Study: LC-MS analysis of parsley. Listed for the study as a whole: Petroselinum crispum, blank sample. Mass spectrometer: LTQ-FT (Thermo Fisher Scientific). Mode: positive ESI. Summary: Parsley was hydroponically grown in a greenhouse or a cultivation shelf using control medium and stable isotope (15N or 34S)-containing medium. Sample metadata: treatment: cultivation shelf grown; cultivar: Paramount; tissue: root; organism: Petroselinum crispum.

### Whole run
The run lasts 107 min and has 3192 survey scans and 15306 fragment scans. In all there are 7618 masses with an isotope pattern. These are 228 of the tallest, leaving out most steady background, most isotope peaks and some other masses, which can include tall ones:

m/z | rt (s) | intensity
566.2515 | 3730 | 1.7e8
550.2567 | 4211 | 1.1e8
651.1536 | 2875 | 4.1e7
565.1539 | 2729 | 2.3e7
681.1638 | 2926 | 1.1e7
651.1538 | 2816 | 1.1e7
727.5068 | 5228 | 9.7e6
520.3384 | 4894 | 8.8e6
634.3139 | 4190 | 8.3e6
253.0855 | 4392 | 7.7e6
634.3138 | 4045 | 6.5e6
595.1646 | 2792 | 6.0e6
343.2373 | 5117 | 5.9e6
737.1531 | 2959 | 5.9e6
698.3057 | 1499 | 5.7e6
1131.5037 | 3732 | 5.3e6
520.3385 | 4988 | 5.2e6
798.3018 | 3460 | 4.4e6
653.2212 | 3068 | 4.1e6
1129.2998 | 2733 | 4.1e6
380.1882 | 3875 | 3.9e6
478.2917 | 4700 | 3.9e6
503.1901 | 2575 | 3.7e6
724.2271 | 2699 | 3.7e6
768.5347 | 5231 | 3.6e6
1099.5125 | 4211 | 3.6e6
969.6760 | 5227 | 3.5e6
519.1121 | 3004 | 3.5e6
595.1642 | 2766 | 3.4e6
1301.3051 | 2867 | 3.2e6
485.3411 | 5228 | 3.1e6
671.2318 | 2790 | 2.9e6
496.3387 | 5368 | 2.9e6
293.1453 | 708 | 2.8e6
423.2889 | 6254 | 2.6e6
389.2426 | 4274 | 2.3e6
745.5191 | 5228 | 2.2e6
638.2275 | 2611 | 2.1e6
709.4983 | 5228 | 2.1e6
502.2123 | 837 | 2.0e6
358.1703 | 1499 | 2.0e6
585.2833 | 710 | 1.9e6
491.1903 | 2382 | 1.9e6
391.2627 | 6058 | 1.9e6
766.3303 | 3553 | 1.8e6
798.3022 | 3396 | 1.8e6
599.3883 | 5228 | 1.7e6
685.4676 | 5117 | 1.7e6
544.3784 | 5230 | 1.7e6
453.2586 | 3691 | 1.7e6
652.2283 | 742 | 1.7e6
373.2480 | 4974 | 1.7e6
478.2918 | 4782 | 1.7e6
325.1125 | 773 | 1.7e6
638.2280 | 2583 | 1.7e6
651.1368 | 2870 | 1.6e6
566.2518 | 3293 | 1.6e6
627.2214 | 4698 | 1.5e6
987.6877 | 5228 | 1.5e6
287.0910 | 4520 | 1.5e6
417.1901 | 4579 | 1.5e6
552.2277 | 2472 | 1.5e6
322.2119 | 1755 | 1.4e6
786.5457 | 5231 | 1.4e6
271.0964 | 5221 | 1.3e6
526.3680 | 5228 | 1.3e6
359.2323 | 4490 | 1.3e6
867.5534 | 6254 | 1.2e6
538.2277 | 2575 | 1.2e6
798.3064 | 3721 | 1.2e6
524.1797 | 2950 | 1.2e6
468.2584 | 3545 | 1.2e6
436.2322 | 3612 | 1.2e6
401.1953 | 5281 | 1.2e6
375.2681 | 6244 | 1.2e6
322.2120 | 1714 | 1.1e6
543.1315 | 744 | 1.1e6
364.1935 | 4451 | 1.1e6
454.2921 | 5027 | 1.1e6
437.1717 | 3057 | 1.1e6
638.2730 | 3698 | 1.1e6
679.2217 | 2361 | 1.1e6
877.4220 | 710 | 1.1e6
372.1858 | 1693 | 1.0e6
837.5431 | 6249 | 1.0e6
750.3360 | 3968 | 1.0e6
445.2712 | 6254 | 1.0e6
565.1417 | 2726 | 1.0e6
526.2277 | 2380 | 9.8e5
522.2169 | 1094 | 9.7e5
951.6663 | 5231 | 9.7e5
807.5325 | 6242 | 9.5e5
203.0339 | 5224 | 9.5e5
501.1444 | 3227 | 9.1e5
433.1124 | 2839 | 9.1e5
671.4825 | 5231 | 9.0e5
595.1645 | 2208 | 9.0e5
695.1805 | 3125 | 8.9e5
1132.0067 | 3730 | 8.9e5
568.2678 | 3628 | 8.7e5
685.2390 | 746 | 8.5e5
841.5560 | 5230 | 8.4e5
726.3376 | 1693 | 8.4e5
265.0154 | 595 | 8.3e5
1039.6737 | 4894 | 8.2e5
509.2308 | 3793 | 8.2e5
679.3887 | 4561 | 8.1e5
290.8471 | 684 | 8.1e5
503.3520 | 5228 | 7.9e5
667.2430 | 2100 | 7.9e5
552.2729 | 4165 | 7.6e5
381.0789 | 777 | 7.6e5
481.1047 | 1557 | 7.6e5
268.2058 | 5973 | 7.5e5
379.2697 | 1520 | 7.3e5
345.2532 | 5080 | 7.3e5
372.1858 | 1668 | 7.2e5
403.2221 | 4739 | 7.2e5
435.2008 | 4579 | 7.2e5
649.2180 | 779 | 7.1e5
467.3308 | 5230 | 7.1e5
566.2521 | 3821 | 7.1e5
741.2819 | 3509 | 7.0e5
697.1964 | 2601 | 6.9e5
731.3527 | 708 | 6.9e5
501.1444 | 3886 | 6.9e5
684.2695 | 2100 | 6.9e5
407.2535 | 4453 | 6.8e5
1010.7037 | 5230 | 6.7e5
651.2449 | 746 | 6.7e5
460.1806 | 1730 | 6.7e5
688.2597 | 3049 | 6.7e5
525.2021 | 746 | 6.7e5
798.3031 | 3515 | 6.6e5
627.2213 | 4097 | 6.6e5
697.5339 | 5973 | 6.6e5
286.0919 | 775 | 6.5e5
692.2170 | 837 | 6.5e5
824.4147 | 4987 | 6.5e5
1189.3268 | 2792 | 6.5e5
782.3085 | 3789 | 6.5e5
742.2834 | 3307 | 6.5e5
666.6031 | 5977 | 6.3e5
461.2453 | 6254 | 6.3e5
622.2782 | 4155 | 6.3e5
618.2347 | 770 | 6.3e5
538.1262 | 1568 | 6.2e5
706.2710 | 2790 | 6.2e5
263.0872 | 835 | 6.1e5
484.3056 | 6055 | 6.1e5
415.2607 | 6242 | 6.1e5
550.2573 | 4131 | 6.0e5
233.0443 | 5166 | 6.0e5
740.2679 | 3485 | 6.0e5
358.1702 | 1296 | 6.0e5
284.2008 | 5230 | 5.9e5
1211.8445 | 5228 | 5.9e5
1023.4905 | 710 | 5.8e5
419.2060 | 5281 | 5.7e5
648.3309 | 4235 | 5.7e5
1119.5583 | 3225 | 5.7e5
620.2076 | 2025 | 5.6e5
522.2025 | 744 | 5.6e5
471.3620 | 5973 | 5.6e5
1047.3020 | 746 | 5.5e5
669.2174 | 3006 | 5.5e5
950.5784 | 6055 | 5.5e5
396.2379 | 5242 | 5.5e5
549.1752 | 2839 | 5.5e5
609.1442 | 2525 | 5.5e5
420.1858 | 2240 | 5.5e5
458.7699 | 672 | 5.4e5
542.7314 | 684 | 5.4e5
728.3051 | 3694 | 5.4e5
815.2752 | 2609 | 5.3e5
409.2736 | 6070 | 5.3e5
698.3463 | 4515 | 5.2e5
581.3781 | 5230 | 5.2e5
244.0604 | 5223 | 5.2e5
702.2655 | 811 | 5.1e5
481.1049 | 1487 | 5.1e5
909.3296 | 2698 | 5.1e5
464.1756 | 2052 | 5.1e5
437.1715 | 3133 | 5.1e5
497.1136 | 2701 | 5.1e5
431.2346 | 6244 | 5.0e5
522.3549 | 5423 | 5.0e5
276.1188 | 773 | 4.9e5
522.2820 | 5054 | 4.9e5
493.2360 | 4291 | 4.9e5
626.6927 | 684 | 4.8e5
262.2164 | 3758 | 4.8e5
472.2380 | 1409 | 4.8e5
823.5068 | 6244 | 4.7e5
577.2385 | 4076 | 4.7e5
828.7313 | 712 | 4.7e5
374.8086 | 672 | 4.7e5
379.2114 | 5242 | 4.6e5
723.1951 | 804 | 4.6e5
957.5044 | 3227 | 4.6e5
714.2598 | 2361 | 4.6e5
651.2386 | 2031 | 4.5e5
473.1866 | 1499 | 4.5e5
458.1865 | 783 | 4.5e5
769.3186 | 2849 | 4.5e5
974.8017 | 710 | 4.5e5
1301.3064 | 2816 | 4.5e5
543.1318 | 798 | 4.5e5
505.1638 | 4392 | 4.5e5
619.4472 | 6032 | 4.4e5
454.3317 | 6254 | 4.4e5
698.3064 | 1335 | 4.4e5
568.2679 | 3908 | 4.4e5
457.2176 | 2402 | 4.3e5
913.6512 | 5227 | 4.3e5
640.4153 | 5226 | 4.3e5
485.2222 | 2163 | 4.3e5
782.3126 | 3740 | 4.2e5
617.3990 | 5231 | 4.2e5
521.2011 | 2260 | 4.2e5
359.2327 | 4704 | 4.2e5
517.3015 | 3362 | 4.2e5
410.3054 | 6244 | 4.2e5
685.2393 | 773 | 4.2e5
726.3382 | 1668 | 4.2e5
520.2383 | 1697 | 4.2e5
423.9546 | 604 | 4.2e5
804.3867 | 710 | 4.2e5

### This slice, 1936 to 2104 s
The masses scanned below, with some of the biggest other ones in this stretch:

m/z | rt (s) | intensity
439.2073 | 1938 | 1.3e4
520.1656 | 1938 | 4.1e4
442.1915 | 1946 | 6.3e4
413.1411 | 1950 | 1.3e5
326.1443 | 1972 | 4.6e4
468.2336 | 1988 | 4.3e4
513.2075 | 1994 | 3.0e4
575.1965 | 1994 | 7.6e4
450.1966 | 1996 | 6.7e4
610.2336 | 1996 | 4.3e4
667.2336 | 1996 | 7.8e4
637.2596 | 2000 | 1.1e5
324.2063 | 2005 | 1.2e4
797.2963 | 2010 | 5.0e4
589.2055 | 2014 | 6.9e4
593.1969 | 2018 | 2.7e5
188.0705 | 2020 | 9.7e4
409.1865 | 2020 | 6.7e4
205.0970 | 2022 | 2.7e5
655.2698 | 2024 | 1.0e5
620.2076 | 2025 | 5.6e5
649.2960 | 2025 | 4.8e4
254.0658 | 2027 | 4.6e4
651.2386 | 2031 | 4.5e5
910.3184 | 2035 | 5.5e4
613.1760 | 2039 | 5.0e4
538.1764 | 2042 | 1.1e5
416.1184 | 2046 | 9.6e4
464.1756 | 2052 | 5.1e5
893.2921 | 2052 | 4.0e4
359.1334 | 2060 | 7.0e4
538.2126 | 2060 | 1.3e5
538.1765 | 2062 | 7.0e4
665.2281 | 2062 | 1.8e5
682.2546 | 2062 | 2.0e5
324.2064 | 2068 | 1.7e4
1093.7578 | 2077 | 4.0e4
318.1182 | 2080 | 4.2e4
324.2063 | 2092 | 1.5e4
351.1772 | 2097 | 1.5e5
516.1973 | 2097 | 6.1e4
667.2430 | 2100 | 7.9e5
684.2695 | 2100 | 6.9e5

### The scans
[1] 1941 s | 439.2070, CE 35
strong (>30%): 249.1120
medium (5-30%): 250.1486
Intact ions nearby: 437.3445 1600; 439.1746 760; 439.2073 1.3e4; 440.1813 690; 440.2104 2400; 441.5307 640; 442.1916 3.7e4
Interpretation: Tentative formulas, best first: C17H37NaO9P+, score 0.13.

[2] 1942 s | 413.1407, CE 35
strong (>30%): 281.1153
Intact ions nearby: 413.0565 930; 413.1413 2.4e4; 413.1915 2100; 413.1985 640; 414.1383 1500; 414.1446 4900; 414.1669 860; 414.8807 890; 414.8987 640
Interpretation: [M+H]+ of C15H20N6O8; best candidate, uncertain: N6-Threonylcarbamoyladenosine, CC(O)C(NC(=O)Nc1ncnc2c1ncn2C1OC(CO)C(O)C1O)C(=O)O. This scan alone may not settle the call. (p = 0.61).
Candidates for C15H20N6O8 [M+H]+, with the chance of each:
  N6-Threonylcarbamoyladenosine, CC(O)C(NC(=O)Nc1ncnc2c1ncn2C1OC(CO)C(O)C1O)C(=O)O 0.61
  other 0.39

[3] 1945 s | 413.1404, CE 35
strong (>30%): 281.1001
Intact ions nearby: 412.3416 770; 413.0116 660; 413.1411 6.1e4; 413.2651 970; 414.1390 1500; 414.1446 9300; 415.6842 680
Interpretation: [M+H]+ of C15H20N6O8; best candidate, uncertain: N6-Threonylcarbamoyladenosine, CC(O)C(NC(=O)Nc1ncnc2c1ncn2C1OC(CO)C(O)C1O)C(=O)O. (p = 0.65).
Candidates for C15H20N6O8 [M+H]+, with the chance of each:
  N6-Threonylcarbamoyladenosine, CC(O)C(NC(=O)Nc1ncnc2c1ncn2C1OC(CO)C(O)C1O)C(=O)O 0.65
  other 0.35

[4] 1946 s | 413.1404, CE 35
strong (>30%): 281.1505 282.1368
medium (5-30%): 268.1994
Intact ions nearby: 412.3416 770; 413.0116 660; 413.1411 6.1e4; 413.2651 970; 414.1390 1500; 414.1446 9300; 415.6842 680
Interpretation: [M+H]+ of C15H20N6O8; best candidate, uncertain: N6-Threonylcarbamoyladenosine, CC(O)C(NC(=O)Nc1ncnc2c1ncn2C1OC(CO)C(O)C1O)C(=O)O. This scan alone may not settle the call. (p = 0.61).
Candidates for C15H20N6O8 [M+H]+, with the chance of each:
  N6-Threonylcarbamoyladenosine, CC(O)C(NC(=O)Nc1ncnc2c1ncn2C1OC(CO)C(O)C1O)C(=O)O 0.61
  other 0.39

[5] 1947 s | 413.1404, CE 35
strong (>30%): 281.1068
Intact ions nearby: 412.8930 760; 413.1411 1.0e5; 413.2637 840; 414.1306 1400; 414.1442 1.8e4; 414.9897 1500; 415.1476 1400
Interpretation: Best ion formula, uncertain: C15H21N6O8+. This scan alone may not settle the call.

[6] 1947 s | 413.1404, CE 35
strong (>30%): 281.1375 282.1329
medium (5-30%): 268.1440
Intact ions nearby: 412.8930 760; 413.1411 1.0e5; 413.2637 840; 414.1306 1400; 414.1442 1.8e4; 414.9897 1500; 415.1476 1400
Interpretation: [M+H]+ of C15H20N6O8; best candidate, uncertain: N6-Threonylcarbamoyladenosine, CC(O)C(NC(=O)Nc1ncnc2c1ncn2C1OC(CO)C(O)C1O)C(=O)O. This scan alone may not settle the call. (p = 0.61).
Candidates for C15H20N6O8 [M+H]+, with the chance of each:
  N6-Threonylcarbamoyladenosine, CC(O)C(NC(=O)Nc1ncnc2c1ncn2C1OC(CO)C(O)C1O)C(=O)O 0.61
  other 0.39

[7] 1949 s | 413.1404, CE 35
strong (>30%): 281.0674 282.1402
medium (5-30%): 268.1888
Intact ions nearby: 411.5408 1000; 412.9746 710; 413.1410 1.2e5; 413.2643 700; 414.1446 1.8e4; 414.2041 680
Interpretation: Best ion formula, uncertain: C15H21N6O8+. This scan alone may not settle the call. Much of the strong signal is not assigned to this ion.

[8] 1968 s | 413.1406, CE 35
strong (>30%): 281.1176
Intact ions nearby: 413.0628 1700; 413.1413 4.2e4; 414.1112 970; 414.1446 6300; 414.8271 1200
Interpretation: Best ion formula, uncertain: C15H21N6O8+. This scan alone may not settle the call. Much of the strong signal is not assigned to this ion.

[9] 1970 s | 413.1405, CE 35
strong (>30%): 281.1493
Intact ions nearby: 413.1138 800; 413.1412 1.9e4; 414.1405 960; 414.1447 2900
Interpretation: [M+H]+ of C15H20N6O8; best candidate, uncertain: N6-Threonylcarbamoyladenosine, CC(O)C(NC(=O)Nc1ncnc2c1ncn2C1OC(CO)C(O)C1O)C(=O)O. This scan alone may not settle the call. (p = 0.55).
Candidates for C15H20N6O8 [M+H]+, with the chance of each:
  N6-Threonylcarbamoyladenosine, CC(O)C(NC(=O)Nc1ncnc2c1ncn2C1OC(CO)C(O)C1O)C(=O)O 0.55
  other 0.45

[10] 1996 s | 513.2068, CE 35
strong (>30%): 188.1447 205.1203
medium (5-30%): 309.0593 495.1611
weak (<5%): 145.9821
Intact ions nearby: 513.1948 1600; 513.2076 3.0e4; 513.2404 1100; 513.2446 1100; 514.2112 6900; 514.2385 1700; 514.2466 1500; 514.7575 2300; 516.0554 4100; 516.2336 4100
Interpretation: No confident match or formula.

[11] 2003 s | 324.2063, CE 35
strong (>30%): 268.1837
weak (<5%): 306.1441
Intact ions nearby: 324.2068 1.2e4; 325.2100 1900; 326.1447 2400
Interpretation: Best ion formula, uncertain: C20H26N3O+. This scan alone may not settle the call.

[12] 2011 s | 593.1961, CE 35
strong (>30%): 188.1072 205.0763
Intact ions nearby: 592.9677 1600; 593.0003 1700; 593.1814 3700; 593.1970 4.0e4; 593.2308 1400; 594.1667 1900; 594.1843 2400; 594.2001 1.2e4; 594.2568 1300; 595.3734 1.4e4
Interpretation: Tentative formulas, best first: C27H33N2O13+, score 0.13.

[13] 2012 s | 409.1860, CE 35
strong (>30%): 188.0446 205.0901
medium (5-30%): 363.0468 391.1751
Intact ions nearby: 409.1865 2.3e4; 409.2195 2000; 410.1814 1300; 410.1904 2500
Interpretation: Tentative formulas, best first: C13H35N2O8P2+, score 0.34.

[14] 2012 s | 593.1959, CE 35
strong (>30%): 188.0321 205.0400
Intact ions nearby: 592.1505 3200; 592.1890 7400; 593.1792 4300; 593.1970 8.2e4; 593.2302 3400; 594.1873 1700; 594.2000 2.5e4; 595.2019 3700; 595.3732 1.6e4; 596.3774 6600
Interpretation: Tentative formulas, best first: C27H33N2O13+, score 0.13.

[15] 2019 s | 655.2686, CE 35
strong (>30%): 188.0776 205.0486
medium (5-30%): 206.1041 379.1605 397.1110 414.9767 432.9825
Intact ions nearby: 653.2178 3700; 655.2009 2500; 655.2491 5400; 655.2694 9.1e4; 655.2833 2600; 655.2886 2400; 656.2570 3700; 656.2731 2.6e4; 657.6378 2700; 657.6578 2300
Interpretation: No annotation.

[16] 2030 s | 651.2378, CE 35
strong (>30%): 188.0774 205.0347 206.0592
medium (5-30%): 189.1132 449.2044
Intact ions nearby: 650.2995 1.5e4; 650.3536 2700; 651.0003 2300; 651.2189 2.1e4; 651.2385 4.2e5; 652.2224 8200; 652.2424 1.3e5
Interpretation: No annotation.

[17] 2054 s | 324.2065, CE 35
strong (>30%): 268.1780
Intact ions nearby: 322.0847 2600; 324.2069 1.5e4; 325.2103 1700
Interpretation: Best ion formula, uncertain: C20H26N3O+. This scan alone may not settle the call. Much of the strong signal is not assigned to this ion.

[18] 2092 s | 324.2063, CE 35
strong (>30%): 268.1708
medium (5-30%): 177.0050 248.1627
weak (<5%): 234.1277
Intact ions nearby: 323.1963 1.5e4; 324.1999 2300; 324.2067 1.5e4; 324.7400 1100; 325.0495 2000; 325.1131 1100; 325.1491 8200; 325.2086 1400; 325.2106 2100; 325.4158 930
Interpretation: Best ion formula, uncertain: C20H26N3O+. This scan alone may not settle the call. (p = 0.88)

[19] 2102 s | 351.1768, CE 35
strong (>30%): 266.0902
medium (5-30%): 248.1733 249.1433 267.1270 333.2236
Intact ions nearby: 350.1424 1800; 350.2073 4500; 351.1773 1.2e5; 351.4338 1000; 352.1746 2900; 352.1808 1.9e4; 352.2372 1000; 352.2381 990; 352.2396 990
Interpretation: No annotation.

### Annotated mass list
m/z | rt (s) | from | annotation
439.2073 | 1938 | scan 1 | unknown
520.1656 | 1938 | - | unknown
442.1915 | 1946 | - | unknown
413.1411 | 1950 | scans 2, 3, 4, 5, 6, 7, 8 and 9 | tentatively N6-Threonylcarbamoyladenosine, C15H20N6O8 [M+H]+
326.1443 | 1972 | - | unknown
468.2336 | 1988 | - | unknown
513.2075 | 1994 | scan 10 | unknown
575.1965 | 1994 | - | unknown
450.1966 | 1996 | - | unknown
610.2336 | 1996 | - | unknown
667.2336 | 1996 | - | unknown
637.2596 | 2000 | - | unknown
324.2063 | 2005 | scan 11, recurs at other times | tentatively C20H26N3O+ (perhaps background, or a peak's tail)
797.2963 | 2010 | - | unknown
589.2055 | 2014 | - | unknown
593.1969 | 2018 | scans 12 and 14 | unknown
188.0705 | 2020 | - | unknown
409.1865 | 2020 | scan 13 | unknown
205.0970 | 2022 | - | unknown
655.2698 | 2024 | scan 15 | unknown
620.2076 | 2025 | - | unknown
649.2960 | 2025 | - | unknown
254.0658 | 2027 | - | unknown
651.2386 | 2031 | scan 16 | unknown
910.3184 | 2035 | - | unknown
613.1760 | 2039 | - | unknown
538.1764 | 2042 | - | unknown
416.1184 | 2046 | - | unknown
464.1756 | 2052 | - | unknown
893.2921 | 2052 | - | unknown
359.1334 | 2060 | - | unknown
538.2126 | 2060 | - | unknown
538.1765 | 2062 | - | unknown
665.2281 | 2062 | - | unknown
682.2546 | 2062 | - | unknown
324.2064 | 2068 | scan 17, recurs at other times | tentatively C20H26N3O+ (the spectrum may be mixed) (perhaps background, or a peak's tail)
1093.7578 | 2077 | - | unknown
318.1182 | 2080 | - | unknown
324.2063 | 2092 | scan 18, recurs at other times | tentatively C20H26N3O+ (perhaps background, or a peak's tail)
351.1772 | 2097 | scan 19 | unknown
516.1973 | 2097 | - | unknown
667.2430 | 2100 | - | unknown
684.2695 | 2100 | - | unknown